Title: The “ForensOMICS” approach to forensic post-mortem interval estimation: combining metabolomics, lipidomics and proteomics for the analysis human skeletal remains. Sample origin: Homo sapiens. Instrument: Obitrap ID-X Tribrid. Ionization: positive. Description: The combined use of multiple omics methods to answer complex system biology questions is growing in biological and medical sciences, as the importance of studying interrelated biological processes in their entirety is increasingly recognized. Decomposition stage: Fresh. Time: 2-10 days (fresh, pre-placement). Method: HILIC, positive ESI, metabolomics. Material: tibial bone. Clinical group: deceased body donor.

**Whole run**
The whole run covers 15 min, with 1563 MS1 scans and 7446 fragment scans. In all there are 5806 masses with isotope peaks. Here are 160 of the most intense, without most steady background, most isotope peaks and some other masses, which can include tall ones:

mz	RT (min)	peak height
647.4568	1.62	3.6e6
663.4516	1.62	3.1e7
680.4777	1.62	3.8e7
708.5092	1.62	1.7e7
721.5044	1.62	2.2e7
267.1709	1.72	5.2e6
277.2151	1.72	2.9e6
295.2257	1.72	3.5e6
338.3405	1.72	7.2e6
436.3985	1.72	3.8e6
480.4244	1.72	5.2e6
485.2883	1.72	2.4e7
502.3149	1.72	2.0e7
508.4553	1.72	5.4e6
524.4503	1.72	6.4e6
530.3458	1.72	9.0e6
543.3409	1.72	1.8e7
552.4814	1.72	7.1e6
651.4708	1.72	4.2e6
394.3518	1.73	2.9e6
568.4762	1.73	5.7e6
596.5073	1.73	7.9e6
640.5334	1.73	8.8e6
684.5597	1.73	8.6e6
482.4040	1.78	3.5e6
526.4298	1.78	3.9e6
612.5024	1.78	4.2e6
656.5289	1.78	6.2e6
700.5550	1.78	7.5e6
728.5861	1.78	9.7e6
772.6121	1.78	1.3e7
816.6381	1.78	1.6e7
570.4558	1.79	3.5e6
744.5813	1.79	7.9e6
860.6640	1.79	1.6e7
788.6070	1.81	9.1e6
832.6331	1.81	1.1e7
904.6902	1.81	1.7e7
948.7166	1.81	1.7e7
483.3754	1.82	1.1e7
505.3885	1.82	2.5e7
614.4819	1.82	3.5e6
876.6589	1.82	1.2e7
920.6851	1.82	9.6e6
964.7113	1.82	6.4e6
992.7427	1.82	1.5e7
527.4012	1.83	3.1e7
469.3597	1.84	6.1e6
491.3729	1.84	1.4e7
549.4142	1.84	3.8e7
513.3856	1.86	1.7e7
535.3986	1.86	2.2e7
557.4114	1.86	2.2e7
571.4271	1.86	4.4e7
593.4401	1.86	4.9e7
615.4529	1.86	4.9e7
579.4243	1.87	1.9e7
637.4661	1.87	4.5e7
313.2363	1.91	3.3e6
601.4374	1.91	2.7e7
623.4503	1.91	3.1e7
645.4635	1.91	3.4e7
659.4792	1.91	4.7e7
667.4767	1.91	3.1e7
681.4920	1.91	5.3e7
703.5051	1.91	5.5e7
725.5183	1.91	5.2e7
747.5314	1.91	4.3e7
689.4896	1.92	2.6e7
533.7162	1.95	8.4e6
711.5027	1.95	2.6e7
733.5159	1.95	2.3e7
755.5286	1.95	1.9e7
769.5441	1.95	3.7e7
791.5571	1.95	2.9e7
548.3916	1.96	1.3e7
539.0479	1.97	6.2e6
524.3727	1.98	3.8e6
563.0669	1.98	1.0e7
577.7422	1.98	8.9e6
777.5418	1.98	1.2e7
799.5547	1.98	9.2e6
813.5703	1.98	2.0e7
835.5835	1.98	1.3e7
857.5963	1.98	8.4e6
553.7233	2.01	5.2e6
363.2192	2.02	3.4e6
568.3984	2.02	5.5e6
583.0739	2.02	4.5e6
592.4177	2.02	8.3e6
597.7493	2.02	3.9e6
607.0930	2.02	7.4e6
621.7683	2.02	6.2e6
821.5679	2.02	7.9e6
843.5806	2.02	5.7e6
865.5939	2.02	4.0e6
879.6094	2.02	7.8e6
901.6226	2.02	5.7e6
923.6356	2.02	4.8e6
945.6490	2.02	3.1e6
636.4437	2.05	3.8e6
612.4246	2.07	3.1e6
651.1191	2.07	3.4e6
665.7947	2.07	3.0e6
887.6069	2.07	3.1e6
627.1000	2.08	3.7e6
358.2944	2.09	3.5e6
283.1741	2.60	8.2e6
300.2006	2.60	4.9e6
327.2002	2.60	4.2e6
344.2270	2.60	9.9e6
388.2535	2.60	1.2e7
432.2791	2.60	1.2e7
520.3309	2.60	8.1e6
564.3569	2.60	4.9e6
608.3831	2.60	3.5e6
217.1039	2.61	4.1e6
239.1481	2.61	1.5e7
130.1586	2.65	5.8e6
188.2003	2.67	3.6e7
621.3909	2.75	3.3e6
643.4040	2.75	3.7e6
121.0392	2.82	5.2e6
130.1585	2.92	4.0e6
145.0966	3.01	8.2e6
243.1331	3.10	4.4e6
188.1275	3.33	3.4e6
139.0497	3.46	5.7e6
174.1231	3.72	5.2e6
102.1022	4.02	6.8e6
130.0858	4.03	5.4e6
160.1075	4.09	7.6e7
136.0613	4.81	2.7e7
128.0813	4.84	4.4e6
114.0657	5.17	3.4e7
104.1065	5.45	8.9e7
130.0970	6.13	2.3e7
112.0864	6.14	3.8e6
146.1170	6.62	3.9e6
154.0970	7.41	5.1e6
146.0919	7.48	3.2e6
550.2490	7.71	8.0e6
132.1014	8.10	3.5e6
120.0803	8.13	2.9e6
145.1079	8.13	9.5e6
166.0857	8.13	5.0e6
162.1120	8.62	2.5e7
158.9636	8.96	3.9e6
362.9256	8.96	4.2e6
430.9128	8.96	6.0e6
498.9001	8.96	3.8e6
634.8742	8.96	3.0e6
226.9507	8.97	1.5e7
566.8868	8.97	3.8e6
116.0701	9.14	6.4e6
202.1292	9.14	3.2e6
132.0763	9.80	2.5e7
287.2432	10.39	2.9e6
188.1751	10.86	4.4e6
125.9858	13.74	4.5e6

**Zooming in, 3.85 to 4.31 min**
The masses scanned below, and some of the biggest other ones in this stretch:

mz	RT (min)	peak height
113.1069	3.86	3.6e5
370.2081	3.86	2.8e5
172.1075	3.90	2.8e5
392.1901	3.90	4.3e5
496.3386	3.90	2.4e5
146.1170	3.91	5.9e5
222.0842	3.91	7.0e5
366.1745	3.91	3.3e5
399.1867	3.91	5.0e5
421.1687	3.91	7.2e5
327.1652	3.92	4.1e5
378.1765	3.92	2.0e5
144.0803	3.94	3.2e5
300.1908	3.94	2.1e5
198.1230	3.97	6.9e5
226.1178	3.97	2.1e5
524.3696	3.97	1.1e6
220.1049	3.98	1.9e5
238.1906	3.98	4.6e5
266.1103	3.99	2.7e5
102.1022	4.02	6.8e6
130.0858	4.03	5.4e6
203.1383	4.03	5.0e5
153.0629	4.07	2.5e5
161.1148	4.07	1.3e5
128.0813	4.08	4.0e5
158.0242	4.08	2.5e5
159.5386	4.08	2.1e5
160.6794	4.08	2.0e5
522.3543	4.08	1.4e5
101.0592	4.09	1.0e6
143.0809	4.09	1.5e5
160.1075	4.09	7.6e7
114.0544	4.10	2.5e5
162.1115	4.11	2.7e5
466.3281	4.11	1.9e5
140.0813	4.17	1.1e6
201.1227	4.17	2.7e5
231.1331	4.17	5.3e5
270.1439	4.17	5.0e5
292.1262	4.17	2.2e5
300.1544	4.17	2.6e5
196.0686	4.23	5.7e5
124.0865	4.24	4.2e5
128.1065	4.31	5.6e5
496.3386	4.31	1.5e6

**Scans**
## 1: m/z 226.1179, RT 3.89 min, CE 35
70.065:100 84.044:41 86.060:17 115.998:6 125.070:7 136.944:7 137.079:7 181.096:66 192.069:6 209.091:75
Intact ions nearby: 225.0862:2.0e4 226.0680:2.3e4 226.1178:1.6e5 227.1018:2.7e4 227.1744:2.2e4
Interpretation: C10H16N3O3+; most likely C10H15N3O3 as [M+H]+. No structure assigned. Estimated probability 0.86.
Possible structures for C10H15N3O3 [M+H]+ (probability):
0.20 NC(=O)CCC1NC(=O)C2CCCN2C1=O (in silico)
0.04 NC(=O)C1CCC(=O)N2CCCC2C(=O)N1
0.03 NC(=O)C1CCCN1C(=O)C1CCC(=O)N1
0.73 not listed
Peak formulas, by exact mass:
70.065 C4H8N+ loss of C6H8N2O3
84.044 C4H6NO+ loss of C6H10N2O2
86.060 C4H8NO+ loss of C6H8N2O2
125.070 C6H9N2O+ loss of C4H7NO2
181.096 C9H13N2O2+ loss of CH3NO
209.091 C10H13N2O3+ loss of NH3

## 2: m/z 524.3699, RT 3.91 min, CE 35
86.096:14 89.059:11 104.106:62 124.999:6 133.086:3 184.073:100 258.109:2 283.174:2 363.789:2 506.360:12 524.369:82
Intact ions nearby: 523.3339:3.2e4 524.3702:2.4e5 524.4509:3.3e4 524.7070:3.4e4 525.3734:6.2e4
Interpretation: Level 3: LPC 18:0 | C26H54NO7P | [M+H]+.
Peak formulas, by exact mass:
86.096 C5H12N+
104.106 C5H14NO+
124.999 C2H6O4P+
184.073 C5H15NO4P+
506.360 C26H53NO6P+ loss of H2O
524.369 C26H55NO7P+ (precursor)

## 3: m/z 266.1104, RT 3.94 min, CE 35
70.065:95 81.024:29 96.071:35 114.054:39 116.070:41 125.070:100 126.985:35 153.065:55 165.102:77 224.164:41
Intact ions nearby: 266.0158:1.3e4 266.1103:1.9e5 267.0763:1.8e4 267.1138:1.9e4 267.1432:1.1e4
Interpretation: Ion formula C10H17N3NaO4+; adduct and structure open. Estimated probability 0.97. Class: Carboxylic acids and derivatives. This ion alone may not settle the call.
Peak formulas, by exact mass:
70.065 C4H8N+ loss of C6H9N2NaO4
114.054 C5H8NO2+ loss of C5H9N2NaO2
116.070 C5H10NO2+ loss of C5H7N2NaO2
125.070 C6H9N2O+ loss of C4H8NNaO3
153.065 C7H9N2O2+ loss of C3H8NNaO2
165.102 C9H13N2O+ loss of CH4NNaO3

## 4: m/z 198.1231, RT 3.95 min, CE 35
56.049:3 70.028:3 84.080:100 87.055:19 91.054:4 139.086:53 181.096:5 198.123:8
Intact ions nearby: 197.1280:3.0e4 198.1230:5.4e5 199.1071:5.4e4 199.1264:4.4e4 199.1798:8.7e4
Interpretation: Ion formula C9H16N3O2+; adduct and structure open. Estimated probability 0.99.
Possible structures for C9H15N3O2 [M+H]+ (probability):
0.10 3-amino-4-(3,6-dihydro-2H-pyridin-1-yl)-4-oxobutanamide, NC(=O)CC(N)C(=O)N1CC=CCC1
0.90 not listed
Peak formulas, by exact mass:
84.080 C5H10N+ loss of C4H6N2O2
87.055 C3H7N2O+ loss of C6H9NO
139.086 C7H11N2O+ loss of C2H5NO
181.096 C9H13N2O2+ loss of NH3
198.123 C9H16N3O2+ (precursor)

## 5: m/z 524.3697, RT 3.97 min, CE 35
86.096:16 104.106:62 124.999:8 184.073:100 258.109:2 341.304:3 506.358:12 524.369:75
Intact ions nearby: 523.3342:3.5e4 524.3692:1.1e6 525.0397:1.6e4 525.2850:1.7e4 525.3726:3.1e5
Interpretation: Fragments are those of a lysophosphatidylcholine. Mass fits LPC 18:0, C26H54NO7P, as [M+H]+. The spectrum gives chain length, not branching or attachment site.
Peak formulas, by exact mass:
86.096 C5H12N+
104.106 C5H14NO+
124.999 C2H6O4P+
184.073 C5H15NO4P+
506.358 C26H53NO6P+ loss of H2O
524.369 C26H55NO7P+ (precursor)

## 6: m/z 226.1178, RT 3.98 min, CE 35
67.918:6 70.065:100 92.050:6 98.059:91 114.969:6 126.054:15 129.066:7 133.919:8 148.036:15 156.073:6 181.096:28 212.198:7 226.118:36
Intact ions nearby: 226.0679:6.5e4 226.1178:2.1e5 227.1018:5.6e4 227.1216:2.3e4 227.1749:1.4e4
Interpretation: Ion formula C10H16N3O3+; adduct and structure open. Estimated probability 0.99. Class: Carboxylic acids and derivatives.
Peak formulas, by exact mass:
70.065 C4H8N+ loss of C6H8N2O3
92.050 C6H6N+ loss of C4H10N2O3
98.059 C5H8NO+ loss of C5H8N2O2
126.054 C6H8NO2+ loss of C4H8N2O
129.066 C5H9N2O2+ loss of C5H7NO
181.096 C9H13N2O2+ loss of CH3NO
226.118 C10H16N3O3+ (precursor)

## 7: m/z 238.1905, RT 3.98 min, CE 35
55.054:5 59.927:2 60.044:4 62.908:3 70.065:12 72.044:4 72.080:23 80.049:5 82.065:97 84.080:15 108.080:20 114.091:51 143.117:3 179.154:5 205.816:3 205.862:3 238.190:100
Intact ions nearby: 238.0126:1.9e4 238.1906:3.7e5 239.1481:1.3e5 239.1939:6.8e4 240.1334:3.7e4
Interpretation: Best ion formula, uncertain: C13H24N3O+. Estimated probability 0.73.
Possible structures for C13H23N3O [M+H]+ (probability):
0.13 CC(=O)NCCCCNCCCn1cccc1 (in silico)
0.07 N-cyclohexyl-N'-(2-(4-morpholinyl)ethyl)carbodiimide, C(=NCCN1CCOCC1)=NC1CCCCC1
0.80 not listed
Peak formulas, by exact mass:
55.054 C4H7+ loss of C9H17N3O
70.065 C4H8N+ loss of C9H16N2O
72.044 C3H6NO+ loss of C10H18N2
72.080 C4H10N+ loss of C9H14N2O
80.049 C5H6N+ loss of C8H18N2O
82.065 C5H8N+ loss of C8H16N2O
84.080 C5H10N+ loss of C8H14N2O
108.080 C7H10N+ loss of C6H14N2O
114.091 C6H12NO+ loss of C7H12N2
179.154 C11H19N2+ loss of C2H5NO
238.190 C13H24N3O+ (precursor)

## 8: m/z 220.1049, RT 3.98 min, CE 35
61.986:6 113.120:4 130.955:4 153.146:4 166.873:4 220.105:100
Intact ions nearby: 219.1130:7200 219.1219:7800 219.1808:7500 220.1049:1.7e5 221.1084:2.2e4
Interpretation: Ion formula C9H15N3NaO2+; adduct and structure open. This ion alone may not settle the call.

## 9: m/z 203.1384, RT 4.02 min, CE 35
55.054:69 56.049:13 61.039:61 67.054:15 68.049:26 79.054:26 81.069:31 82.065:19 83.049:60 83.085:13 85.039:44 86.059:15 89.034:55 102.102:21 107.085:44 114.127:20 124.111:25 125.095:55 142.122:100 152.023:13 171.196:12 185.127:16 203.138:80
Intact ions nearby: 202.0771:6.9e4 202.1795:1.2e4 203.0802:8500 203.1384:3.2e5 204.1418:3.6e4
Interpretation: C9H19N2O3+; most likely C9H18N2O3 as [M+H]+. No structure assigned. Estimated probability 0.89.
Peak formulas, by exact mass:
55.054 C4H7+ loss of C5H12N2O3
56.049 C3H6N+ loss of C6H13NO3
67.054 C5H7+ loss of C4H12N2O3
68.049 C4H6N+ loss of C5H13NO3
79.054 C6H7+
81.069 C6H9+ loss of C3H10N2O3
82.065 C5H8N+ loss of C4H11NO3
83.049 C5H7O+ loss of C4H12N2O2
83.085 C6H11+ loss of C3H8N2O3
85.039 C3H5N2O+ loss of C6H14O2
86.059 C4H8NO+ loss of C5H11NO2
89.034 C2H5N2O2+ loss of C7H14O
107.085 C8H11+
114.127 C7H16N+ loss of C2H3NO3
124.111 C8H14N+ loss of CH5NO3
125.095 C8H13O+ loss of CH6N2O2
142.122 C8H16NO+ loss of CH3NO2
185.127 C9H17N2O2+ loss of H2O
203.138 C9H19N2O3+ (precursor)

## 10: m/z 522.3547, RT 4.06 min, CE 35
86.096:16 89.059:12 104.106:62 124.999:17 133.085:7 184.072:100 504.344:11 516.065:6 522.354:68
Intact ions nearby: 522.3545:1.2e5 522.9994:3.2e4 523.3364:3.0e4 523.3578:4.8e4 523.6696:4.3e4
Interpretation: lysophosphatidylcholine; LPC 18:1; C26H52NO7P; [M+H]+. The chain is known only by its carbons and double bonds.
Peak formulas, by exact mass:
86.096 C5H12N+
104.106 C5H14NO+
124.999 C2H6O4P+
184.072 C5H15NO4P+
504.344 C26H51NO6P+ loss of H2O
522.354 C26H53NO7P+ (precursor)

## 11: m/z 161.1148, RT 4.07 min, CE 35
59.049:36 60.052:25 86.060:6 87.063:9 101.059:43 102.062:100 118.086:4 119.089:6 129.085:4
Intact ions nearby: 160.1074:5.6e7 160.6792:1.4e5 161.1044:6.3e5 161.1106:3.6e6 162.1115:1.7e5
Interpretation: Unassigned. The spectrum may be mixed.

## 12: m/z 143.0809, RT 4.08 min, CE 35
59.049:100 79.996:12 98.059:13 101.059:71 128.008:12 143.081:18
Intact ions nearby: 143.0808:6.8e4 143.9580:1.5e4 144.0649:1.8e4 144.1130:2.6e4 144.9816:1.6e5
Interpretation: C6H11N2O2+; most likely C6H10N2O2 as [M+H]+. No structure assigned. Estimated probability 0.96.
Peak formulas, by exact mass:
59.049 C3H7O+ loss of C3H4N2O
98.059 C5H8NO+ loss of CH3NO
101.059 C5H9O2+ loss of CH2N2
143.081 C6H11N2O2+ (precursor)

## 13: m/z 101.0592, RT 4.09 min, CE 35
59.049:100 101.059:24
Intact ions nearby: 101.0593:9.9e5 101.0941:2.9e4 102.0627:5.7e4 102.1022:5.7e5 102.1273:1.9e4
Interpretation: Ion formula C5H9O2+; adduct and structure open. May be an in-source fragment. Estimated probability 0.98.
Peak formulas, by exact mass:
59.049 C3H7O+ loss of C2H2O
101.059 C5H9O2+ (precursor)

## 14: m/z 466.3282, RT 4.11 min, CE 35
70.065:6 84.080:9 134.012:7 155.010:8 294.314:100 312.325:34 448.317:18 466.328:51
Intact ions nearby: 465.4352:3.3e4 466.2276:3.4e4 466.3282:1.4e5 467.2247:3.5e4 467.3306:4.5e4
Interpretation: C23H49NO6P+; most likely C23H48NO6P as [M+H]+. No structure assigned. Estimated probability 0.96. Class: Glycerophospholipids.
Peak formulas, by exact mass:
70.065 C4H8N+
84.080 C5H10N+
155.010 C3H8O5P+
294.314 C20H40N+ loss of C3H9O6P
312.325 C20H42NO+ loss of C3H7O5P
448.317 C23H47NO5P+ loss of H2O
466.328 C23H49NO6P+ (precursor)

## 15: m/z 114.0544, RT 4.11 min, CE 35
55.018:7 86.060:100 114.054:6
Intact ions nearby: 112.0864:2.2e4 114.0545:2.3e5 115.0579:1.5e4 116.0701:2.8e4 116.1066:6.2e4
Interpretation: Ion formula C5H8NO2+; adduct and structure open. Estimated probability 1.00.
Possible structures (probability):
0.22 5-aminolevulinic acid, NCC(=O)CCC(=O)O as [M+H-H2O]+
0.08 N=C1CCCC(=O)O1 as [M+H]+ (in silico)
0.07 Glutarimide, O=C1CCCC(=O)N1 as [M+H]+
0.63 not listed
Peak formulas, by exact mass:
55.018 C3H3O+ loss of C2H5NO
86.060 C4H8NO+ loss of CO
114.054 C5H8NO2+ (precursor)

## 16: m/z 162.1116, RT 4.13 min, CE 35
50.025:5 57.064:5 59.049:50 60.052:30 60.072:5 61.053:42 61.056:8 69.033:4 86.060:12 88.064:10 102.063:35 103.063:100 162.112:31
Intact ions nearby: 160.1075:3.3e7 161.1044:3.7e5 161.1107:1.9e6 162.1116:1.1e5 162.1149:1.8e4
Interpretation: Unassigned.

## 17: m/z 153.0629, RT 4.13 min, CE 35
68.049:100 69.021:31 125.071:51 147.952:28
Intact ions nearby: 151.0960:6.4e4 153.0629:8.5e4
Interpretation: Ion formula C5H10N2NaO2+; adduct and structure open. This ion alone may not settle the call. Estimated probability 0.98.
Peak formulas, by exact mass:
68.049 C4H6N+ loss of CH4NNaO2

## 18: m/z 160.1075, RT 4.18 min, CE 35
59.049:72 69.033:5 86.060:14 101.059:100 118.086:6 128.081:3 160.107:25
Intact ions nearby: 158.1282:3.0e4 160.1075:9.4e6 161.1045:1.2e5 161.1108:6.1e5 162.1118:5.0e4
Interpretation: C6H14N3O2+; most likely C6H13N3O2 as [M+H]+. No structure assigned. Estimated probability 1.00.
Possible structures for C6H13N3O2 [M+H]+ (probability):
0.49 Guanidinobutyric acid methyl ester, COC(=O)CCCNC(=N)N
0.51 not listed
Peak formulas, by exact mass:
59.049 C3H7O+ loss of C3H7N3O
69.033 C4H5O+ loss of C2H9N3O
86.060 C4H8NO+ loss of C2H6N2O
101.059 C5H9O2+ loss of CH5N3
118.086 C5H12NO2+ loss of CH2N2
160.107 C6H14N3O2+ (precursor)

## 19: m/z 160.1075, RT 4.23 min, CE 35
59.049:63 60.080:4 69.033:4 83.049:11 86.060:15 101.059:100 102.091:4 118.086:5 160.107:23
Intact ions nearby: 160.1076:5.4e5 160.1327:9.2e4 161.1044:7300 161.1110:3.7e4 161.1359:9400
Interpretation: C6H14N3O2+; most likely C6H13N3O2 as [M+H]+. No structure assigned. Estimated probability 0.99. Class: Carboxylic acids and derivatives.
Possible structures for C6H13N3O2 [M+H]+ (probability):
0.49 Guanidinobutyric acid methyl ester, COC(=O)CCCNC(=N)N
0.51 not listed
Peak formulas, by exact mass:
59.049 C3H7O+ loss of C3H7N3O
60.080 C3H10N+ loss of C3H4N2O2
69.033 C4H5O+ loss of C2H9N3O
83.049 C5H7O+ loss of CH7N3O
86.060 C4H8NO+ loss of C2H6N2O
101.059 C5H9O2+ loss of CH5N3
118.086 C5H12NO2+ loss of CH2N2
160.107 C6H14N3O2+ (precursor)

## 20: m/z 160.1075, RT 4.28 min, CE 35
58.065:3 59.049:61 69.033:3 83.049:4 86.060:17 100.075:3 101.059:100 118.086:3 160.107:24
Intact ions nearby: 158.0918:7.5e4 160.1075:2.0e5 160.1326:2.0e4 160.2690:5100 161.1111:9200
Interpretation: C6H14N3O2+; most likely C6H13N3O2 as [M+H]+. No structure assigned. Estimated probability 1.00. Class: Carboxylic acids and derivatives.
Possible structures for C6H13N3O2 [M+H]+ (probability):
0.49 Guanidinobutyric acid methyl ester, COC(=O)CCCNC(=N)N
0.51 not listed
Peak formulas, by exact mass:
59.049 C3H7O+ loss of C3H7N3O
83.049 C5H7O+ loss of CH7N3O
86.060 C4H8NO+ loss of C2H6N2O
101.059 C5H9O2+ loss of CH5N3
160.107 C6H14N3O2+ (precursor)

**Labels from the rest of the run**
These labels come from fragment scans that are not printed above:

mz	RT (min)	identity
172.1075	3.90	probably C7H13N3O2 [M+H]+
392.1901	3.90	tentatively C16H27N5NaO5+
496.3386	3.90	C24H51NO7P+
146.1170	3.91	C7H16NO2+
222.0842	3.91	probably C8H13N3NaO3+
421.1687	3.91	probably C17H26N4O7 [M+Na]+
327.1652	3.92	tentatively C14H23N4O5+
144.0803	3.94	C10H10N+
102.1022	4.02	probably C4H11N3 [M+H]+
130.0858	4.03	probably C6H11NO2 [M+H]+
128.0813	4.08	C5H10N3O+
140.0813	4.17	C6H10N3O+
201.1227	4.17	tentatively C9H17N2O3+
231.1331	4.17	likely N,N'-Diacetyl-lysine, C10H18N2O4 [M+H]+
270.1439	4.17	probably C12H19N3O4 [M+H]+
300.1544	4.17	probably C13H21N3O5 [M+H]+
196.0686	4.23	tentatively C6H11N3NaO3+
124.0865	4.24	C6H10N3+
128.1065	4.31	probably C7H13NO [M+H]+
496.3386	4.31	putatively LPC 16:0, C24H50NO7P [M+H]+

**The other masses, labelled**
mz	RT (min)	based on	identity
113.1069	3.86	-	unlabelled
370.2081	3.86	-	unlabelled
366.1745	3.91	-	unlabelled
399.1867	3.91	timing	probably [M+H]+ of the molecule that gives 421.1687 (C17H26N4O7)
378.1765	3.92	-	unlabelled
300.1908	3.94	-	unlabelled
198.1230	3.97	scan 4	C9H16N3O2+
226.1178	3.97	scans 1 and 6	probably C10H15N3O3 [M+H]+
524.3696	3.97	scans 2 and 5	LPC 18:0, C26H54NO7P [M+H]+
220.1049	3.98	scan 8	probably C9H15N3NaO2+
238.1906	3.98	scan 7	tentatively C13H24N3O+
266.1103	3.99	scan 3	probably C10H17N3NaO4+
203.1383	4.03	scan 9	probably C9H18N2O3 [M+H]+
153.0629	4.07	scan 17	probably C5H10N2NaO2+
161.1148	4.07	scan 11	unlabelled
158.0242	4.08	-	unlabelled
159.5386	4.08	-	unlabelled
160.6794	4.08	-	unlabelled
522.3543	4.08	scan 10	LPC 18:1, C26H52NO7P [M+H]+
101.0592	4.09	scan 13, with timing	C5H9O2+, probably an in-source fragment of the molecule that gives 160.1075 (C6H13N3O2)
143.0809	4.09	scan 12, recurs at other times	probably C6H10N2O2 [M+H]+ (perhaps background, or a peak's tail)
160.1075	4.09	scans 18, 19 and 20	probably C6H13N3O2 [M+H]+
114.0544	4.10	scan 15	C5H8NO2+
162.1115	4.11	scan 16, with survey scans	probably an isotope peak of 160.1075
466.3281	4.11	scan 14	probably C23H48NO6P [M+H]+
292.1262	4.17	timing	probably [M+Na]+ of the molecule that gives 270.1439 (C12H19N3O4)

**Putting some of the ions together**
- At 3.91 min, 2 masses probably come from one molecule, C17H26N4O7: 421.1687 [M+Na]+ and 399.1867 [M+H]+.
- At 4.09 min, 2 masses probably come from one molecule, C6H13N3O2: 160.1075 [M+H]+ and 101.0592 fragment.
- At 4.17 min, 2 masses probably come from one molecule, C12H19N3O4: 270.1439 [M+H]+ and 292.1262 [M+Na]+.